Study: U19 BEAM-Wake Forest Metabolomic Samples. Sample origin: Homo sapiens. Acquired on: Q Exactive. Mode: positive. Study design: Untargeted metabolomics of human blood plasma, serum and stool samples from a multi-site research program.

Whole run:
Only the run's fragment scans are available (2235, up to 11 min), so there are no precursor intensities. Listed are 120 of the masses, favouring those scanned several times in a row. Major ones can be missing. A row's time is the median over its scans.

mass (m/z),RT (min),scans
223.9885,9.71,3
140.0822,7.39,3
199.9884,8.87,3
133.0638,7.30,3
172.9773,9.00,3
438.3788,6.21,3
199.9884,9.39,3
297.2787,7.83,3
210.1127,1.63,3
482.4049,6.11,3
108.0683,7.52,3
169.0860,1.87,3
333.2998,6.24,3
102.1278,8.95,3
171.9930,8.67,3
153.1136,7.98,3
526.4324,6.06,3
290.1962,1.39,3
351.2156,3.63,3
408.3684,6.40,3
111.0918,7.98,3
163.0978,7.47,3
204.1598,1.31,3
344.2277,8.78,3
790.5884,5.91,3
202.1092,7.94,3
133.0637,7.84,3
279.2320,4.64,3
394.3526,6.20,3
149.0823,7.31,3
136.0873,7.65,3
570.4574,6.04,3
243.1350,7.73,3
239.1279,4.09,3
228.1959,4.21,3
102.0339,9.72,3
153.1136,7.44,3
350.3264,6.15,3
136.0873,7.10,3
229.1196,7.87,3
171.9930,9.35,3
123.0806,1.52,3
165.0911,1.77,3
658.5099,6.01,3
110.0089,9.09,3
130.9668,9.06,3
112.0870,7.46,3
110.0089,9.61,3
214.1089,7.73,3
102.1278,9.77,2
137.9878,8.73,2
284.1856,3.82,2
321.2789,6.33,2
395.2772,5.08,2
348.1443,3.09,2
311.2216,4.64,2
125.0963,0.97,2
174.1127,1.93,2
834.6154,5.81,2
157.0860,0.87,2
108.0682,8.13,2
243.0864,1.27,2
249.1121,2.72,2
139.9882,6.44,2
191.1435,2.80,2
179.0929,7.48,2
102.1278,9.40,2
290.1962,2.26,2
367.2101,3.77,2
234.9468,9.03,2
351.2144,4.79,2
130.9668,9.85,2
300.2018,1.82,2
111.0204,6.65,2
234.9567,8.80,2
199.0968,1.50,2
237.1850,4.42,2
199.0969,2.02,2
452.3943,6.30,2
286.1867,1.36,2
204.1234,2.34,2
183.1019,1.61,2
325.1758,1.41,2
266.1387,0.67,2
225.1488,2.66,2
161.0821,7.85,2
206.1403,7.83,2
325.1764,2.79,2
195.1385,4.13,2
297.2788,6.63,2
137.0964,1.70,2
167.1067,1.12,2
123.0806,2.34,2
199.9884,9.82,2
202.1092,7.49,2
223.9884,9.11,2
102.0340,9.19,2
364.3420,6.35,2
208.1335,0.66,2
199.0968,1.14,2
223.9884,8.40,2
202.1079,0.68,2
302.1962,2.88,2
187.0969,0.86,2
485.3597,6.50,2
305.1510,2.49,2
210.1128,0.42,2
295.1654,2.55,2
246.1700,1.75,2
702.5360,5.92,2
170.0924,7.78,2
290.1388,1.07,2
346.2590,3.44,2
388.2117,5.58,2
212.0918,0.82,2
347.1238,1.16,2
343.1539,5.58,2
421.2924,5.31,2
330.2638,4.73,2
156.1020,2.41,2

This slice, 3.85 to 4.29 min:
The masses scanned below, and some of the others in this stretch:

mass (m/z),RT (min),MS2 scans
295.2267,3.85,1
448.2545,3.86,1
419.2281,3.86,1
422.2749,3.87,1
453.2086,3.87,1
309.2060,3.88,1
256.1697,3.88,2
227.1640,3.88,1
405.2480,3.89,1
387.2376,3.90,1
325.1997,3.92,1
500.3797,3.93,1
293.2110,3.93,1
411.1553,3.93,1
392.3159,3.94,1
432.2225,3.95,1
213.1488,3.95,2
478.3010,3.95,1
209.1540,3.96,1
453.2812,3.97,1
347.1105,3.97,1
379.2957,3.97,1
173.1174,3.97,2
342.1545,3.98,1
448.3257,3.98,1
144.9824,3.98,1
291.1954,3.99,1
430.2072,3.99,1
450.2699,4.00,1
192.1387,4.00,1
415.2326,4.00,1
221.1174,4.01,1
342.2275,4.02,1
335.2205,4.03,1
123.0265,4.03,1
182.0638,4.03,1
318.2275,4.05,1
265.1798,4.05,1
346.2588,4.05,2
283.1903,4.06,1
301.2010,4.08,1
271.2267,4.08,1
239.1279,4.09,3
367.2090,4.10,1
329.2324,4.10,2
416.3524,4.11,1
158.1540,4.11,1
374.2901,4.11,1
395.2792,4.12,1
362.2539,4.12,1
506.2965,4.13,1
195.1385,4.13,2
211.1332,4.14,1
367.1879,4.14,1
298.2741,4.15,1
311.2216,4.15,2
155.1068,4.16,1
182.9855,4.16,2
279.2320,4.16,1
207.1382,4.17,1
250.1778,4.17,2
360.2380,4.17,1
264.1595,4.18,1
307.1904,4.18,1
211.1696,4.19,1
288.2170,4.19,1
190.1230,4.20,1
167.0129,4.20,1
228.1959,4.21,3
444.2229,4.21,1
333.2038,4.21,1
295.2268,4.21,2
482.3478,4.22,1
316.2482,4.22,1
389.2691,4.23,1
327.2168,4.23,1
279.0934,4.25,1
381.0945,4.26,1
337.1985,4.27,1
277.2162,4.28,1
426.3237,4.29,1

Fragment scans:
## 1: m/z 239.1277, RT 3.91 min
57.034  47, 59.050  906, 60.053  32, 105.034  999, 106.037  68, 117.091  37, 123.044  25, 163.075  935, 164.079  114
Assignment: Likely formula C13H18O4 ([M+H]+, ion C13H19O4+). (p = 0.99). Class: Benzene and substituted derivatives.
Structure candidates for C13H18O4 [M+H]+, most likely first:
  1-(1-hydroxypropan-2-yloxy)propan-2-yl benzoate, CC(CO)OCC(C)OC(=O)c1ccccc1 (0.05)
  3-(3-hydroxypropoxy)propyl benzoate, O=C(OCCCOCCCO)c1ccccc1 (0.04)
  1-(2-hydroxypropoxy)propan-2-yl benzoate, CC(O)COCC(C)OC(=O)c1ccccc1 (0.03)
  not listed (0.88)
Assigned peaks:
  m/z 163.075 C10H11O2+ (loss of C3H8O2)
  m/z 105.034 C7H5O+
  m/z 59.050 C3H7O+
  m/z 57.034 C3H5O+

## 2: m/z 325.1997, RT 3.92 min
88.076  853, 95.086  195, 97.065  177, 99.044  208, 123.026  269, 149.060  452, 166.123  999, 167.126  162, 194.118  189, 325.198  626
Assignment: Fragments with one fitting formula: 166.123 C10H16NO+, 99.044 C5H7O2+, 97.065 C6H9O+, 95.086 C7H11+, 88.076 C4H10NO+. Formula: undetermined. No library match.

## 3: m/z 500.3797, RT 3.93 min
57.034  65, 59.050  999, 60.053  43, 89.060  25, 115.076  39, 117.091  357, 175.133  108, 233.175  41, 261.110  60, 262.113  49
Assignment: [M+NH4]+ of C24H50O9, probably PPG (8), CC(O)COC(C)COC(C)COC(C)COC(C)COC(C)COC(C)COC(C)CO. (p = 0.71). Class: Organooxygen compounds.
Structure candidates for C24H50O9 [M+NH4]+, most likely first:
  PPG (8), CC(O)COC(C)COC(C)COC(C)COC(C)COC(C)COC(C)COC(C)CO (0.71)
  CC(O)COC(C)COC(C)COC(C)COCC(C)OCC(C)OCC(C)OCC(C)O (0.06)
  not listed (0.23)
Assigned peaks:
  m/z 233.175 C12H25O4+
  m/z 175.133 C9H19O3+
  m/z 117.091 C6H13O2+
  m/z 59.050 C3H7O+
  m/z 57.034 C3H5O+

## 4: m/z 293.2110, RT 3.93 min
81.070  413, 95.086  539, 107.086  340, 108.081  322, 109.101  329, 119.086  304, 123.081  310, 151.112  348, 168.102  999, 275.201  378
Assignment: Composition C18H29O3+; not identified further. (p = 1.00). Class: Fatty Acyls.
Assigned peaks:
  m/z 275.201 C18H27O2+ (loss of H2O)
  m/z 151.112 C10H15O+
  m/z 123.081 C8H11O+
  m/z 119.086 C9H11+
  m/z 109.101 C8H13+
  m/z 107.086 C8H11+
  m/z 95.086 C7H11+
  m/z 81.070 C6H9+

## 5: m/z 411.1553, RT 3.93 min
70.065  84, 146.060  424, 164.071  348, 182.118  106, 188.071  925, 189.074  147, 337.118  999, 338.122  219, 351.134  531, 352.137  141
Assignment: Composition C22H23N2O6+; not identified further. (p = 0.99).
Assigned peaks:
  m/z 351.134 C20H19N2O4+ (loss of C2H4O2)
  m/z 337.118 C19H17N2O4+ (loss of C3H6O2)
  m/z 188.071 C11H10NO2+
  m/z 182.118 C10H16NO2+
  m/z 164.071 C9H10NO2+
  m/z 146.060 C9H8NO+
  m/z 70.065 C4H8N+

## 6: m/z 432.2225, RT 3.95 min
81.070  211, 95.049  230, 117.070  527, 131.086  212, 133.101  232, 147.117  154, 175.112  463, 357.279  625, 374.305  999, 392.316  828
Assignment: Likely formula C20H30O9 ([M+NH4]+, ion C20H34NO9+). This scan alone may not settle the call. (p = 0.91).
Assigned peaks:
  m/z 175.112 C12H15O+
  m/z 147.117 C11H15+
  m/z 133.101 C10H13+
  m/z 131.086 C10H11+
  m/z 117.070 C9H9+
  m/z 95.049 C6H7O+
  m/z 81.070 C6H9+

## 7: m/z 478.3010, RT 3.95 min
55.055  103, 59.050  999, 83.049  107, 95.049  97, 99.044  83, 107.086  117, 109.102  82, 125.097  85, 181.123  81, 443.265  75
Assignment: Likely formula C23H40O9 ([M+NH4]+, ion C23H44NO9+). (p = 0.84).
Assigned peaks:
  m/z 443.265 C23H39O8+ (loss of H2O + NH3)
  m/z 181.123 C11H17O2+
  m/z 125.097 C8H13O+
  m/z 109.102 C8H13+
  m/z 107.086 C8H11+
  m/z 99.044 C5H7O2+
  m/z 95.049 C6H7O+
  m/z 83.049 C5H7O+
  m/z 59.050 C3H7O+
  m/z 55.055 C4H7+

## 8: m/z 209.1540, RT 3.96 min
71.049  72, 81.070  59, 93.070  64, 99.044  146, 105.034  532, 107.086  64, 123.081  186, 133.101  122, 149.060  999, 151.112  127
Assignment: Likely formula C13H20O2 ([M+H]+, ion C13H21O2+). (p = 0.85).
Structure candidates for C13H20O2 [M+H]+, most likely first:
  CC(=O)C=CC12OC1(C)CCCC2(C)C (0.13)
  CC1=CC(=O)CC(C)(C)C1C=CC(C)O (0.06)
  not listed (0.81)
Assigned peaks:
  m/z 151.112 C10H15O+ (loss of C3H6O)
  m/z 133.101 C10H13+ (loss of C3H8O2)
  m/z 123.081 C8H11O+ (loss of C5H10O)
  m/z 107.086 C8H11+
  m/z 105.034 C7H5O+
  m/z 99.044 C5H7O2+
  m/z 93.070 C7H9+
  m/z 81.070 C6H9+
  m/z 71.049 C4H7O+

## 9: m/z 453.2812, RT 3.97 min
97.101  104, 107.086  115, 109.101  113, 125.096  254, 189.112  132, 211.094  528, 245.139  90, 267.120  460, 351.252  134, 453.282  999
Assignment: Best ion formula, uncertain: C20H41N2O9+. This ion alone may not settle the call. (p = 0.66).
Assigned peaks:
  m/z 453.282 precursor
  m/z 245.139 C12H21O5+
  m/z 189.112 C9H17O4+
  m/z 125.096 C8H13O+
  m/z 109.101 C8H13+
  m/z 107.086 C8H11+
  m/z 97.101 C7H13+

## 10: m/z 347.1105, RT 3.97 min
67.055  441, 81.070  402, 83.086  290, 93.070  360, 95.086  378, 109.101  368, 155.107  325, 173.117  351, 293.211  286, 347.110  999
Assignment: Likely formula C16H20O7 ([M+Na]+, ion C16H20NaO7+). This ion alone may not settle the call. (p = 0.90).
Assigned peaks:
  m/z 347.110 precursor
  m/z 173.117 C9H17O3+
  m/z 155.107 C9H15O2+
  m/z 109.101 C8H13+
  m/z 95.086 C7H11+
  m/z 93.070 C7H9+
  m/z 83.086 C6H11+
  m/z 81.070 C6H9+
  m/z 67.055 C5H7+

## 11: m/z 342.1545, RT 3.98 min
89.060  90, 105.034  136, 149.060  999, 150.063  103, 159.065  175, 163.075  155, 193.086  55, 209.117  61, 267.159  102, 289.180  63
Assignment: Comes out with scan 10, and the two masses fit one molecule, C16H20O7, as [M+Na]+ there and [M+NH4]+ here. That would make the ion C16H24NO7+.
Assigned peaks:
  m/z 267.159 C15H23O4+ (loss of CHNO3)
  m/z 209.117 C12H17O3+
  m/z 193.086 C11H13O3+
  m/z 163.075 C10H11O2+
  m/z 159.065 C7H11O4+
  m/z 149.060 C9H9O2+
  m/z 105.034 C7H5O+
  m/z 89.060 C4H9O2+

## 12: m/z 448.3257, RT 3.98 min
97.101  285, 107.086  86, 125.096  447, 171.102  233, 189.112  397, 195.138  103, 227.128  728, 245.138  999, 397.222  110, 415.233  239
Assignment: Best ion formula, uncertain: C23H46NO7+. This ion alone may not settle the call. (p = 0.54).
Assigned peaks:
  m/z 245.138 C12H21O5+
  m/z 227.128 C12H19O4+
  m/z 195.138 C12H19O2+
  m/z 189.112 C9H17O4+
  m/z 171.102 C9H15O3+
  m/z 125.096 C8H13O+
  m/z 107.086 C8H11+
  m/z 97.101 C7H13+

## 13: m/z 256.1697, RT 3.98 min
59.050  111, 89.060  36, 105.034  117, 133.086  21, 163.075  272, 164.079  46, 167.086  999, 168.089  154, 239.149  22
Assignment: Composition C17H22NO+; not identified further. (p = 1.00). Class: Benzene and substituted derivatives.
Assigned peaks:
  m/z 167.086 C13H11+ (loss of C4H11NO)
  m/z 105.034 C7H5O+
  m/z 59.050 C3H7O+

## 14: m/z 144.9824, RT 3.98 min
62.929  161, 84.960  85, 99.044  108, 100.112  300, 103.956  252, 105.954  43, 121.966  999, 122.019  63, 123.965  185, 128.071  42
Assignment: Likely inorganic or metal-containing ion. This scan alone may not settle the call. (p = 0.78)

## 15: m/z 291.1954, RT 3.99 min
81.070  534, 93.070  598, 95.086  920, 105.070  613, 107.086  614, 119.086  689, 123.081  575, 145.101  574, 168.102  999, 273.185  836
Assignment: Composition C18H27O3+; not identified further. This scan alone may not settle the call. (p = 0.98).
Assigned peaks:
  m/z 273.185 C18H25O2+ (loss of H2O)
  m/z 145.101 C11H13+
  m/z 123.081 C8H11O+
  m/z 119.086 C9H11+
  m/z 107.086 C8H11+
  m/z 105.070 C8H9+
  m/z 95.086 C7H11+
  m/z 93.070 C7H9+
  m/z 81.070 C6H9+

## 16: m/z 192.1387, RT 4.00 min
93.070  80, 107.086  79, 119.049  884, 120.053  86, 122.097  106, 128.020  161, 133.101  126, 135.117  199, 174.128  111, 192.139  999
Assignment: Likely formula C12H17NO ([M+H]+, ion C12H18NO+). (p = 0.79).
Structure candidates for C12H17NO [M+H]+, most likely first:
  DEET, CCN(CC)C(=O)c1cccc(C)c1 (0.15)
  N,N-diethyl-4-methylbenzamide, CCN(CC)C(=O)c1ccc(C)cc1 (0.05)
  not listed (0.80)
Assigned peaks:
  m/z 192.139 precursor
  m/z 174.128 C12H16N+ (loss of H2O)
  m/z 135.117 C10H15+ (loss of C2H3NO)
  m/z 133.101 C10H13+ (loss of C2H5NO)
  m/z 122.097 C8H12N+ (loss of C4H6O)
  m/z 119.049 C8H7O+ (loss of C4H11N)
  m/z 107.086 C8H11+ (loss of C4H7NO)
  m/z 93.070 C7H9+ (loss of C5H9NO)

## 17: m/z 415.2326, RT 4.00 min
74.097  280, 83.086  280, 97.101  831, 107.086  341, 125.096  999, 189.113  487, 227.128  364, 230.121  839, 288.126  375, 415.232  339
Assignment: Composition C21H35O8+; not identified further. This scan alone may not settle the call. (p = 0.92).
Assigned peaks:
  m/z 415.232 precursor
  m/z 227.128 C12H19O4+
  m/z 189.113 C9H17O4+
  m/z 125.096 C8H13O+
  m/z 107.086 C8H11+
  m/z 97.101 C7H13+
  m/z 83.086 C6H11+

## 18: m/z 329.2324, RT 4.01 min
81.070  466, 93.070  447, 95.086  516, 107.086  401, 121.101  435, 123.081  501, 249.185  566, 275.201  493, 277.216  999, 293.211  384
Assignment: Composition C18H33O5+; not identified further. (p = 0.99).
Assigned peaks:
  m/z 293.211 C18H29O3+ (loss of 2 H2O)
  m/z 275.201 C18H27O2+ (loss of 3 H2O)
  m/z 249.185 C16H25O2+
  m/z 123.081 C8H11O+
  m/z 121.101 C9H13+
  m/z 107.086 C8H11+
  m/z 95.086 C7H11+
  m/z 93.070 C7H9+
  m/z 81.070 C6H9+

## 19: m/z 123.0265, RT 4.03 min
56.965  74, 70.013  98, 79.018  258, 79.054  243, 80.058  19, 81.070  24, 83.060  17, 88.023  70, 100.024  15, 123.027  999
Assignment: Formula: undetermined. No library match.

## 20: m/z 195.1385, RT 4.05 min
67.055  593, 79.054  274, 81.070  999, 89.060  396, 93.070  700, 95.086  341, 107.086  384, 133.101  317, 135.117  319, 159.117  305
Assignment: Composition C12H19O2+; not identified further. (p = 1.00).
Assigned peaks:
  m/z 159.117 C12H15+ (loss of 2 H2O)
  m/z 135.117 C10H15+ (loss of C2H4O2)
  m/z 133.101 C10H13+ (loss of C2H6O2)
  m/z 107.086 C8H11+ (loss of C4H8O2)
  m/z 95.086 C7H11+
  m/z 93.070 C7H9+
  m/z 81.070 C6H9+
  m/z 79.054 C6H7+
  m/z 67.055 C5H7+

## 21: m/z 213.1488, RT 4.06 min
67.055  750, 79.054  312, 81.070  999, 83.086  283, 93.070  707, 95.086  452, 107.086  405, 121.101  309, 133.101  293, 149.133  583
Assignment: Composition C12H21O3+; not identified further. (p = 1.00).
Assigned peaks:
  m/z 149.133 C11H17+ (loss of CH2O2 + H2O)
  m/z 133.101 C10H13+
  m/z 121.101 C9H13+ (loss of C3H8O3)
  m/z 107.086 C8H11+
  m/z 95.086 C7H11+
  m/z 93.070 C7H9+
  m/z 83.086 C6H11+
  m/z 81.070 C6H9+
  m/z 79.054 C6H7+
  m/z 67.055 C5H7+

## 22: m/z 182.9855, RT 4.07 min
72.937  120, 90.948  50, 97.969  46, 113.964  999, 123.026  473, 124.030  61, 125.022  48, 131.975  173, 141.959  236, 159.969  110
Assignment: Likely inorganic or metal-containing ion. (p = 0.80)

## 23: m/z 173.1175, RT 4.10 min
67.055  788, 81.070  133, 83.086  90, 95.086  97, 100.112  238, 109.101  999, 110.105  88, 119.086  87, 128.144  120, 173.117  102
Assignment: Likely formula C9H16O3 ([M+H]+, ion C9H17O3+). (p = 0.94).
Assigned peaks:
  m/z 173.117 precursor
  m/z 119.086 C9H11+ (loss of 3 H2O)
  m/z 109.101 C8H13+ (loss of CH2O2 + H2O)
  m/z 95.086 C7H11+ (loss of C2H6O3)
  m/z 83.086 C6H11+ (loss of C3H6O3)
  m/z 81.070 C6H9+ (loss of C3H8O3)
  m/z 67.055 C5H7+

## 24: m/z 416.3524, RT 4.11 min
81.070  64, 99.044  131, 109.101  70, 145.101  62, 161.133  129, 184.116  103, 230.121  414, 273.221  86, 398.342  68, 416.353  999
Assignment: Best ion formula, uncertain: C27H46NO2+. (p = 0.89). Class: Steroids and steroid derivatives.
Assigned peaks:
  m/z 416.353 precursor
  m/z 398.342 C27H44NO+ (loss of H2O)
  m/z 273.221 C19H29O+
  m/z 161.133 C12H17+
  m/z 145.101 C11H13+
  m/z 109.101 C8H13+
  m/z 99.044 C5H7O2+
  m/z 81.070 C6H9+

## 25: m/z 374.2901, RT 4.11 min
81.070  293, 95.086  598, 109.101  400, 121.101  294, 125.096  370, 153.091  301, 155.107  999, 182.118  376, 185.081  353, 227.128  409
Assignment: Best ion formula, uncertain: C20H40NO5+. (p = 0.56).
Assigned peaks:
  m/z 185.081 C9H13O4+
  m/z 182.118 C10H16NO2+
  m/z 155.107 C9H15O2+
  m/z 153.091 C9H13O2+
  m/z 125.096 C8H13O+
  m/z 121.101 C9H13+
  m/z 109.101 C8H13+
  m/z 95.086 C7H11+
  m/z 81.070 C6H9+

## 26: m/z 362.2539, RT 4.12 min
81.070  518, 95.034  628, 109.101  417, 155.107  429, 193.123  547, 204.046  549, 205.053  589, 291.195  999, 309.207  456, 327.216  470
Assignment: Best ion formula, uncertain: C18H36NO6+. (p = 0.66).
Structure candidates for C18H32O6 [M+NH4]+, most likely first:
  delta14-10-PhytoF, CCC(O)C=CC1OC(C(O)CCCCCCCC(=O)O)CC1O (0.13)
  delta14-9-PhytoF, CCC(O)C=CC(O)C1CC(O)C(CCCCCCCC(=O)O)O1 (0.06)
  FA 18:2+4O, CCC(O)C1CC(O)C(C=CC(O)CCCCCCCC(=O)O)O1 (0.06)
  delta10-13-PhytoF, CCC1OC(C(O)C=CC(O)CCCCCCCC(=O)O)CC1O (0.05)
  not listed (0.70)
Assigned peaks:
  m/z 327.216 C18H31O5+ (loss of H2O + NH3)
  m/z 309.207 C18H29O4+ (loss of 2 H2O + NH3)
  m/z 291.195 C18H27O3+
  m/z 193.123 C12H17O2+
  m/z 155.107 C9H15O2+
  m/z 109.101 C8H13+
  m/z 95.034 C2H7O4+
  m/z 81.070 C6H9+

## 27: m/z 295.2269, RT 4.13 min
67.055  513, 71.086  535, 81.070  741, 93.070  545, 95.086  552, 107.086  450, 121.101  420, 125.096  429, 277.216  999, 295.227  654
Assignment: Composition C18H31O3+; not identified further. (p = 1.00).
Assigned peaks:
  m/z 295.227 precursor
  m/z 277.216 C18H29O2+ (loss of H2O)
  m/z 125.096 C8H13O+
  m/z 121.101 C9H13+
  m/z 107.086 C8H11+
  m/z 95.086 C7H11+
  m/z 93.070 C7H9+
  m/z 81.070 C6H9+
  m/z 71.086 C5H11+
  m/z 67.055 C5H7+

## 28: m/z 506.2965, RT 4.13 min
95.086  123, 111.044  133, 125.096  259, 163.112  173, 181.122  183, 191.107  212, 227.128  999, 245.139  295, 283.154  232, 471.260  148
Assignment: Likely formula C24H40O10 ([M+NH4]+, ion C24H44NO10+). (p = 0.87).
Assigned peaks:
  m/z 471.260 C24H39O9+ (loss of H2O + NH3)
  m/z 283.154 C15H23O5+
  m/z 245.139 C12H21O5+
  m/z 227.128 C12H19O4+
  m/z 191.107 C12H15O2+
  m/z 181.122 C11H17O2+
  m/z 163.112 C11H15O+
  m/z 125.096 C8H13O+
  m/z 111.044 C6H7O2+
  m/z 95.086 C7H11+

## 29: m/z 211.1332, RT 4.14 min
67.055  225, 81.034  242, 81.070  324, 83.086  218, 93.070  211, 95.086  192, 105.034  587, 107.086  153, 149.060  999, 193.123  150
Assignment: Composition C12H19O3+; not identified further. (p = 1.00).
Assigned peaks:
  m/z 193.123 C12H17O2+ (loss of H2O)
  m/z 149.060 C9H9O2+
  m/z 107.086 C8H11+
  m/z 105.034 C7H5O+
  m/z 95.086 C7H11+
  m/z 93.070 C7H9+
  m/z 83.086 C6H11+
  m/z 81.070 C6H9+
  m/z 81.034 C5H5O+
  m/z 67.055 C5H7+

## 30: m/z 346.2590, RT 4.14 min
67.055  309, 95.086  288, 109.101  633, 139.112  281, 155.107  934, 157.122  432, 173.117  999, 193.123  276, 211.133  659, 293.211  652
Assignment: Likely formula C18H32O5 ([M+NH4]+, ion C18H36NO5+). (p = 0.98).
Assigned peaks:
  m/z 293.211 C18H29O3+ (loss of 2 H2O + NH3)
  m/z 173.117 C9H17O3+
  m/z 157.122 C9H17O2+
  m/z 155.107 C9H15O2+
  m/z 139.112 C9H15O+
  m/z 109.101 C8H13+
  m/z 95.086 C7H11+
  m/z 67.055 C5H7+

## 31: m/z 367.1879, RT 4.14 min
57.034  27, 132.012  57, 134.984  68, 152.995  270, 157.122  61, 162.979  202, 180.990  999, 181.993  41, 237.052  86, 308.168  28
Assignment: Likely formula C18H32O5 ([M+K]+, ion C18H32KO5+). This ion alone may not settle the call. (p = 0.89).
Assigned peaks:
  m/z 237.052 C10H14KO4+
  m/z 180.990 C6H6KO4+
  m/z 162.979 C6H4KO3+
  m/z 157.122 C9H17O2+
  m/z 152.995 C5H6KO3+
  m/z 134.984 C5H4KO2+

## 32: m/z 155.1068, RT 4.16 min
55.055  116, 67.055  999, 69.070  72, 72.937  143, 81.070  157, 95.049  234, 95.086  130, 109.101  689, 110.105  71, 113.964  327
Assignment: Composition C9H15O2+; not identified further. (p = 1.00).
Assigned peaks:
  m/z 109.101 C8H13+ (loss of CH2O2)
  m/z 95.086 C7H11+ (loss of C2H4O2)
  m/z 95.049 C6H7O+ (loss of C3H8O)
  m/z 81.070 C6H9+ (loss of C3H6O2)
  m/z 69.070 C5H9+ (loss of C4H6O2)
  m/z 67.055 C5H7+ (loss of C4H8O2)
  m/z 55.055 C4H7+

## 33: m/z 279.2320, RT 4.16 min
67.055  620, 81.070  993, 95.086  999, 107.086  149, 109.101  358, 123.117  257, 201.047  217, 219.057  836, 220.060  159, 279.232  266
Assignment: Composition C18H31O2+; not identified further. (p = 1.00).
Assigned peaks:
  m/z 279.232 precursor
  m/z 123.117 C9H15+
  m/z 109.101 C8H13+
  m/z 107.086 C8H11+
  m/z 95.086 C7H11+
  m/z 81.070 C6H9+
  m/z 67.055 C5H7+

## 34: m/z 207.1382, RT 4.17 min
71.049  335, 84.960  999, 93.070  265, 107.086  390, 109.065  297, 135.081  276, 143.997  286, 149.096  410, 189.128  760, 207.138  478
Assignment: Composition C13H19O2+; not identified further. (p = 1.00).
Assigned peaks:
  m/z 207.138 precursor
  m/z 189.128 C13H17O+ (loss of H2O)
  m/z 149.096 C10H13O+ (loss of C3H6O)
  m/z 135.081 C9H11O+ (loss of C4H8O)
  m/z 109.065 C7H9O+ (loss of C6H10O)
  m/z 107.086 C8H11+
  m/z 93.070 C7H9+
  m/z 71.049 C4H7O+

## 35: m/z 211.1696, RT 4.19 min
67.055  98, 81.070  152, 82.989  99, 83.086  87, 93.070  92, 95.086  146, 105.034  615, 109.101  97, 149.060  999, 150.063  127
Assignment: Likely formula C13H22O2 ([M+H]+, ion C13H23O2+). Some main peaks are unassigned, so the spectrum may be mixed.

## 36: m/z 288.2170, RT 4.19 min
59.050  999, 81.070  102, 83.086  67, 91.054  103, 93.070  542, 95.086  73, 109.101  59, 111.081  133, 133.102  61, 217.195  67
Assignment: Composition C15H30NO4+; not identified further. (p = 1.00).
Assigned peaks:
  m/z 133.102 C10H13+
  m/z 111.081 C7H11O+
  m/z 109.101 C8H13+
  m/z 95.086 C7H11+
  m/z 93.070 C7H9+
  m/z 91.054 C7H7+
  m/z 83.086 C6H11+
  m/z 81.070 C6H9+
  m/z 59.050 C3H7O+

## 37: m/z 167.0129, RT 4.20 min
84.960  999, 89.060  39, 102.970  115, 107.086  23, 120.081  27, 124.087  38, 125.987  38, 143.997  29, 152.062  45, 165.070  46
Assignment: Likely inorganic or metal-containing ion. (p = 0.80)

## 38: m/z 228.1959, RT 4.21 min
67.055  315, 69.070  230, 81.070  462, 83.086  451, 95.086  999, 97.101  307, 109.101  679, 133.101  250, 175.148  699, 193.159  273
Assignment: Comes out with scan 35, and together they fit one molecule, C13H22O2, as [M+H]+ there and [M+NH4]+ here. That would make the ion C13H26NO2+.
Assigned peaks:
  m/z 193.159 C13H21O+ (loss of H2O + NH3)
  m/z 175.148 C13H19+ (loss of 2 H2O + NH3)
  m/z 133.101 C10H13+
  m/z 109.101 C8H13+
  m/z 97.101 C7H13+
  m/z 95.086 C7H11+
  m/z 83.086 C6H11+
  m/z 81.070 C6H9+
  m/z 69.070 C5H9+
  m/z 67.055 C5H7+

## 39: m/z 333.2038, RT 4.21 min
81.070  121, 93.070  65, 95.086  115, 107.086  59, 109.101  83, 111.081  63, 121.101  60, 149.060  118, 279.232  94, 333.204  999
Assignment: Best ion formula, uncertain: C18H30NaO4+. (p = 0.56).
Assigned peaks:
  m/z 333.204 precursor
  m/z 149.060 C9H9O2+
  m/z 121.101 C9H13+
  m/z 111.081 C7H11O+
  m/z 109.101 C8H13+
  m/z 107.086 C8H11+
  m/z 95.086 C7H11+
  m/z 93.070 C7H9+
  m/z 81.070 C6H9+

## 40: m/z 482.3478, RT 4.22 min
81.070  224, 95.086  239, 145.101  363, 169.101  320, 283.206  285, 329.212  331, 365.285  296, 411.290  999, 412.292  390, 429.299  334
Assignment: Likely formula C27H44O6 ([M+NH4]+, ion C27H48NO6+). (p = 0.90). Class: Steroids and steroid derivatives.
Structure candidates for C27H44O6 [M+NH4]+, most likely first:
  Ecdysone, CC(C(O)CCC(C)(C)O)C1CCC2(O)C3=CC(=O)C4CC(O)C(O)CC4(C)C3CCC12C (0.15)
  Ponasterone A, CC(C)CCC(O)C(C)(O)C1CCC2(O)C3=CC(=O)C4CC(O)C(O)CC4(C)C3CCC12C (0.08)
  CC(=CCCC(C)C1CCC2C3C(O)CC4CC(O)CC(O)C4(C)C3CC(O)C12C)C(=O)O (0.03)
  not listed (0.74)
Assigned peaks:
  m/z 429.299 C27H41O4+ (loss of 2 H2O + NH3)
  m/z 411.290 C27H39O3+
  m/z 365.285 C26H37O+
  m/z 169.101 C13H13+
  m/z 145.101 C11H13+
  m/z 95.086 C7H11+
  m/z 81.070 C6H9+

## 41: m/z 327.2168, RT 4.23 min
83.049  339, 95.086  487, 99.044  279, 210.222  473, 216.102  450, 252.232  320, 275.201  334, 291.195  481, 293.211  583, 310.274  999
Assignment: Likely formula C18H30O5 ([M+H]+, ion C18H31O5+). This scan alone may not settle the call. (p = 0.88).
Assigned peaks:
  m/z 291.195 C18H27O3+ (loss of 2 H2O)
  m/z 99.044 C5H7O2+
  m/z 95.086 C7H11+
  m/z 83.049 C5H7O+

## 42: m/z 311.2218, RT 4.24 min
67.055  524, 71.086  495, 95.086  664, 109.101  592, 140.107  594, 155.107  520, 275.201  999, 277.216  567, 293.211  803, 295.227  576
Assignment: Composition C18H31O4+; not identified further. (p = 1.00).
Assigned peaks:
  m/z 293.211 C18H29O3+ (loss of H2O)
  m/z 275.201 C18H27O2+ (loss of 2 H2O)
  m/z 155.107 C9H15O2+
  m/z 109.101 C8H13+
  m/z 95.086 C7H11+
  m/z 71.086 C5H11+
  m/z 67.055 C5H7+

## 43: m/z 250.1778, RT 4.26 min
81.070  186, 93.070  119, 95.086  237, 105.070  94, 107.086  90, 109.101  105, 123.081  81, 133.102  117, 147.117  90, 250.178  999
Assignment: [M+Na]+ of C13H25NO2; a weak lead is 13-aminotridec-8-enoic acid, NCCCCC=CCCCCCCC(=O)O or something close to it. (p = 0.62). Class: Fatty Acyls. This ion alone may not settle the call.
Assigned peaks:
  m/z 250.178 precursor
  m/z 147.117 C11H15+
  m/z 133.102 C10H13+
  m/z 123.081 C8H11O+
  m/z 109.101 C8H13+
  m/z 107.086 C8H11+
  m/z 105.070 C8H9+
  m/z 95.086 C7H11+
  m/z 93.070 C7H9+
  m/z 81.070 C6H9+

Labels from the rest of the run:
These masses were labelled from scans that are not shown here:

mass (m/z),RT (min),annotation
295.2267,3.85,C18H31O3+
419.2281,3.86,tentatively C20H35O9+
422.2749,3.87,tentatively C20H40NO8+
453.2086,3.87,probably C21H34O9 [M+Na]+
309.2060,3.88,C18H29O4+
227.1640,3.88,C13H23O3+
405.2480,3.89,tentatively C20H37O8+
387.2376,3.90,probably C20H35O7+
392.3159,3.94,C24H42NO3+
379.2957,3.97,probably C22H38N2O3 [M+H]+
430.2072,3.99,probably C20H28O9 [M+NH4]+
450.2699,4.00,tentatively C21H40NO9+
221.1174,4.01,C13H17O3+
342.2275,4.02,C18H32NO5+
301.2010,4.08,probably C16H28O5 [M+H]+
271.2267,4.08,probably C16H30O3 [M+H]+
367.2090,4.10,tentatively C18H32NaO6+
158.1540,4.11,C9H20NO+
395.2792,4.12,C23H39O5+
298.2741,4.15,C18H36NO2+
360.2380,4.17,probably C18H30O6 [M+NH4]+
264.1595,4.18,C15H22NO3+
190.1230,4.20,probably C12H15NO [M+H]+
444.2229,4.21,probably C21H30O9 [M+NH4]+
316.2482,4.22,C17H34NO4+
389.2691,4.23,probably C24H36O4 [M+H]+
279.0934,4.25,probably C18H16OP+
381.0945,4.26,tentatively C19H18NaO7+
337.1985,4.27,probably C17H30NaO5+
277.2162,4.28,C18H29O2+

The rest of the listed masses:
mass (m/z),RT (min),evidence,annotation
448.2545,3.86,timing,probably [M+NH4]+ of the molecule that gives 453.2086 (C21H34O9)
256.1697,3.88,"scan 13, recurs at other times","C17H22NO+ (perhaps background, or a peak's tail)"
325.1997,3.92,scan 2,unknown
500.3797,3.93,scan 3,"likely PPG (8), C24H50O9 [M+NH4]+, usually a lab contaminant"
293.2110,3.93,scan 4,C18H29O3+
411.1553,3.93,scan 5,C22H23N2O6+
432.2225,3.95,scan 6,probably C20H30O9 [M+NH4]+
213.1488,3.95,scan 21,C12H21O3+
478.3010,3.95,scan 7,probably C23H40O9 [M+NH4]+
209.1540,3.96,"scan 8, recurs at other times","probably C13H20O2 [M+H]+ (perhaps background, or a peak's tail)"
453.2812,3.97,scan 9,tentatively C20H41N2O9+
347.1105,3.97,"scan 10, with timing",probably [M+Na]+ of the molecule that gives 342.1545 (C16H20O7)
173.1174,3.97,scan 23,probably C9H16O3 [M+H]+
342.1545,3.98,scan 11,probably C16H20O7 [M+NH4]+
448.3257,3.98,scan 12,tentatively C23H46NO7+
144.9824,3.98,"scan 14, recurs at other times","probably an inorganic or metal-containing ion (perhaps background, or a peak's tail)"
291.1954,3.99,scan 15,probably C18H27O3+
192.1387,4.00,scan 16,probably C12H17NO [M+H]+
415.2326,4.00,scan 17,probably C21H35O8+
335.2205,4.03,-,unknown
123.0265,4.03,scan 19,unknown
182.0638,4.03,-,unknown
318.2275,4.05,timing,probably [M+NH4]+ of the molecule that gives 301.2010 (C16H28O5)
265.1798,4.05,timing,probably [M+H-2H2O]+ of the molecule that gives 301.2010 (C16H28O5)
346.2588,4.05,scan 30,probably C18H32O5 [M+NH4]+
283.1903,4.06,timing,probably [M+H-H2O]+ of the molecule that gives 301.2010 (C16H28O5)
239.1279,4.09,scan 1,probably C13H18O4 [M+H]+
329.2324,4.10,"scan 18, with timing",probably [M+H]+ of the molecule that gives 346.2588 (C18H32O5)
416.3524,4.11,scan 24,tentatively C27H46NO2+
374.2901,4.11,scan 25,tentatively C20H40NO5+
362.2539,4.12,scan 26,tentatively C18H36NO6+
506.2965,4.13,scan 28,probably C24H40O10 [M+NH4]+
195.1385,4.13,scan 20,C12H19O2+
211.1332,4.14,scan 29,C12H19O3+
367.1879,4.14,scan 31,probably C18H32O5 [M+K]+
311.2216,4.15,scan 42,C18H31O4+
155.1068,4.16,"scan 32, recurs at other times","C9H15O2+ (perhaps background, or a peak's tail)"
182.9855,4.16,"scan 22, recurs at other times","probably an inorganic or metal-containing ion (perhaps background, or a peak's tail)"
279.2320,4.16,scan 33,C18H31O2+
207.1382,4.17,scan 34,C13H19O2+
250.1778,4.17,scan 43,"tentatively 13-aminotridec-8-enoic acid or an isomer, C13H25NO2 [M+Na]+"
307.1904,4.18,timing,probably [M+H-2H2O]+ of the molecule that gives 360.2380 (C18H30O6)
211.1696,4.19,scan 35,probably C13H22O2 [M+H]+ (the spectrum may be mixed)
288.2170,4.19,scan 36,C15H30NO4+
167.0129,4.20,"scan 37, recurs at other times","probably an inorganic or metal-containing ion (perhaps background, or a peak's tail)"
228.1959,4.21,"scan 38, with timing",probably [M+H]+ of the molecule that gives 250.1778 (tentatively 13-aminotridec-8-enoic acid or an isomer)
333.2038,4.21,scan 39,tentatively C18H30NaO4+
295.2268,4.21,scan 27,C18H31O3+
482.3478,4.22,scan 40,probably C27H44O6 [M+NH4]+
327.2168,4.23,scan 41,probably C18H30O5 [M+H]+
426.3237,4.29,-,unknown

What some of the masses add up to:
- At 3.87 min, 2 masses probably come from one molecule, C21H34O9: 453.2086 [M+Na]+ and 448.2545 [M+NH4]+.
- At 3.98 min, 2 masses probably come from one molecule, C16H20O7: 342.1545 [M+NH4]+ and 347.1105 [M+Na]+.
- At 4.05 min, 2 masses probably come from one molecule, C18H32O5: 346.2588 [M+NH4]+ and 329.2324 [M+H]+.
- At 4.08 min, 4 masses probably come from one molecule, C16H28O5: 301.2010 [M+H]+, 318.2275 [M+NH4]+, 283.1903 [M+H-H2O]+ and 265.1798 [M+H-2H2O]+.
- At 4.17 min, 2 masses probably come from one molecule, tentatively 13-aminotridec-8-enoic acid or an isomer (C13H25NO2): 250.1778 [M+Na]+ and 228.1959 [M+H]+.
- At 4.17 min, 2 masses probably come from one molecule, C18H30O6: 360.2380 [M+NH4]+ and 307.1904 [M+H-2H2O]+.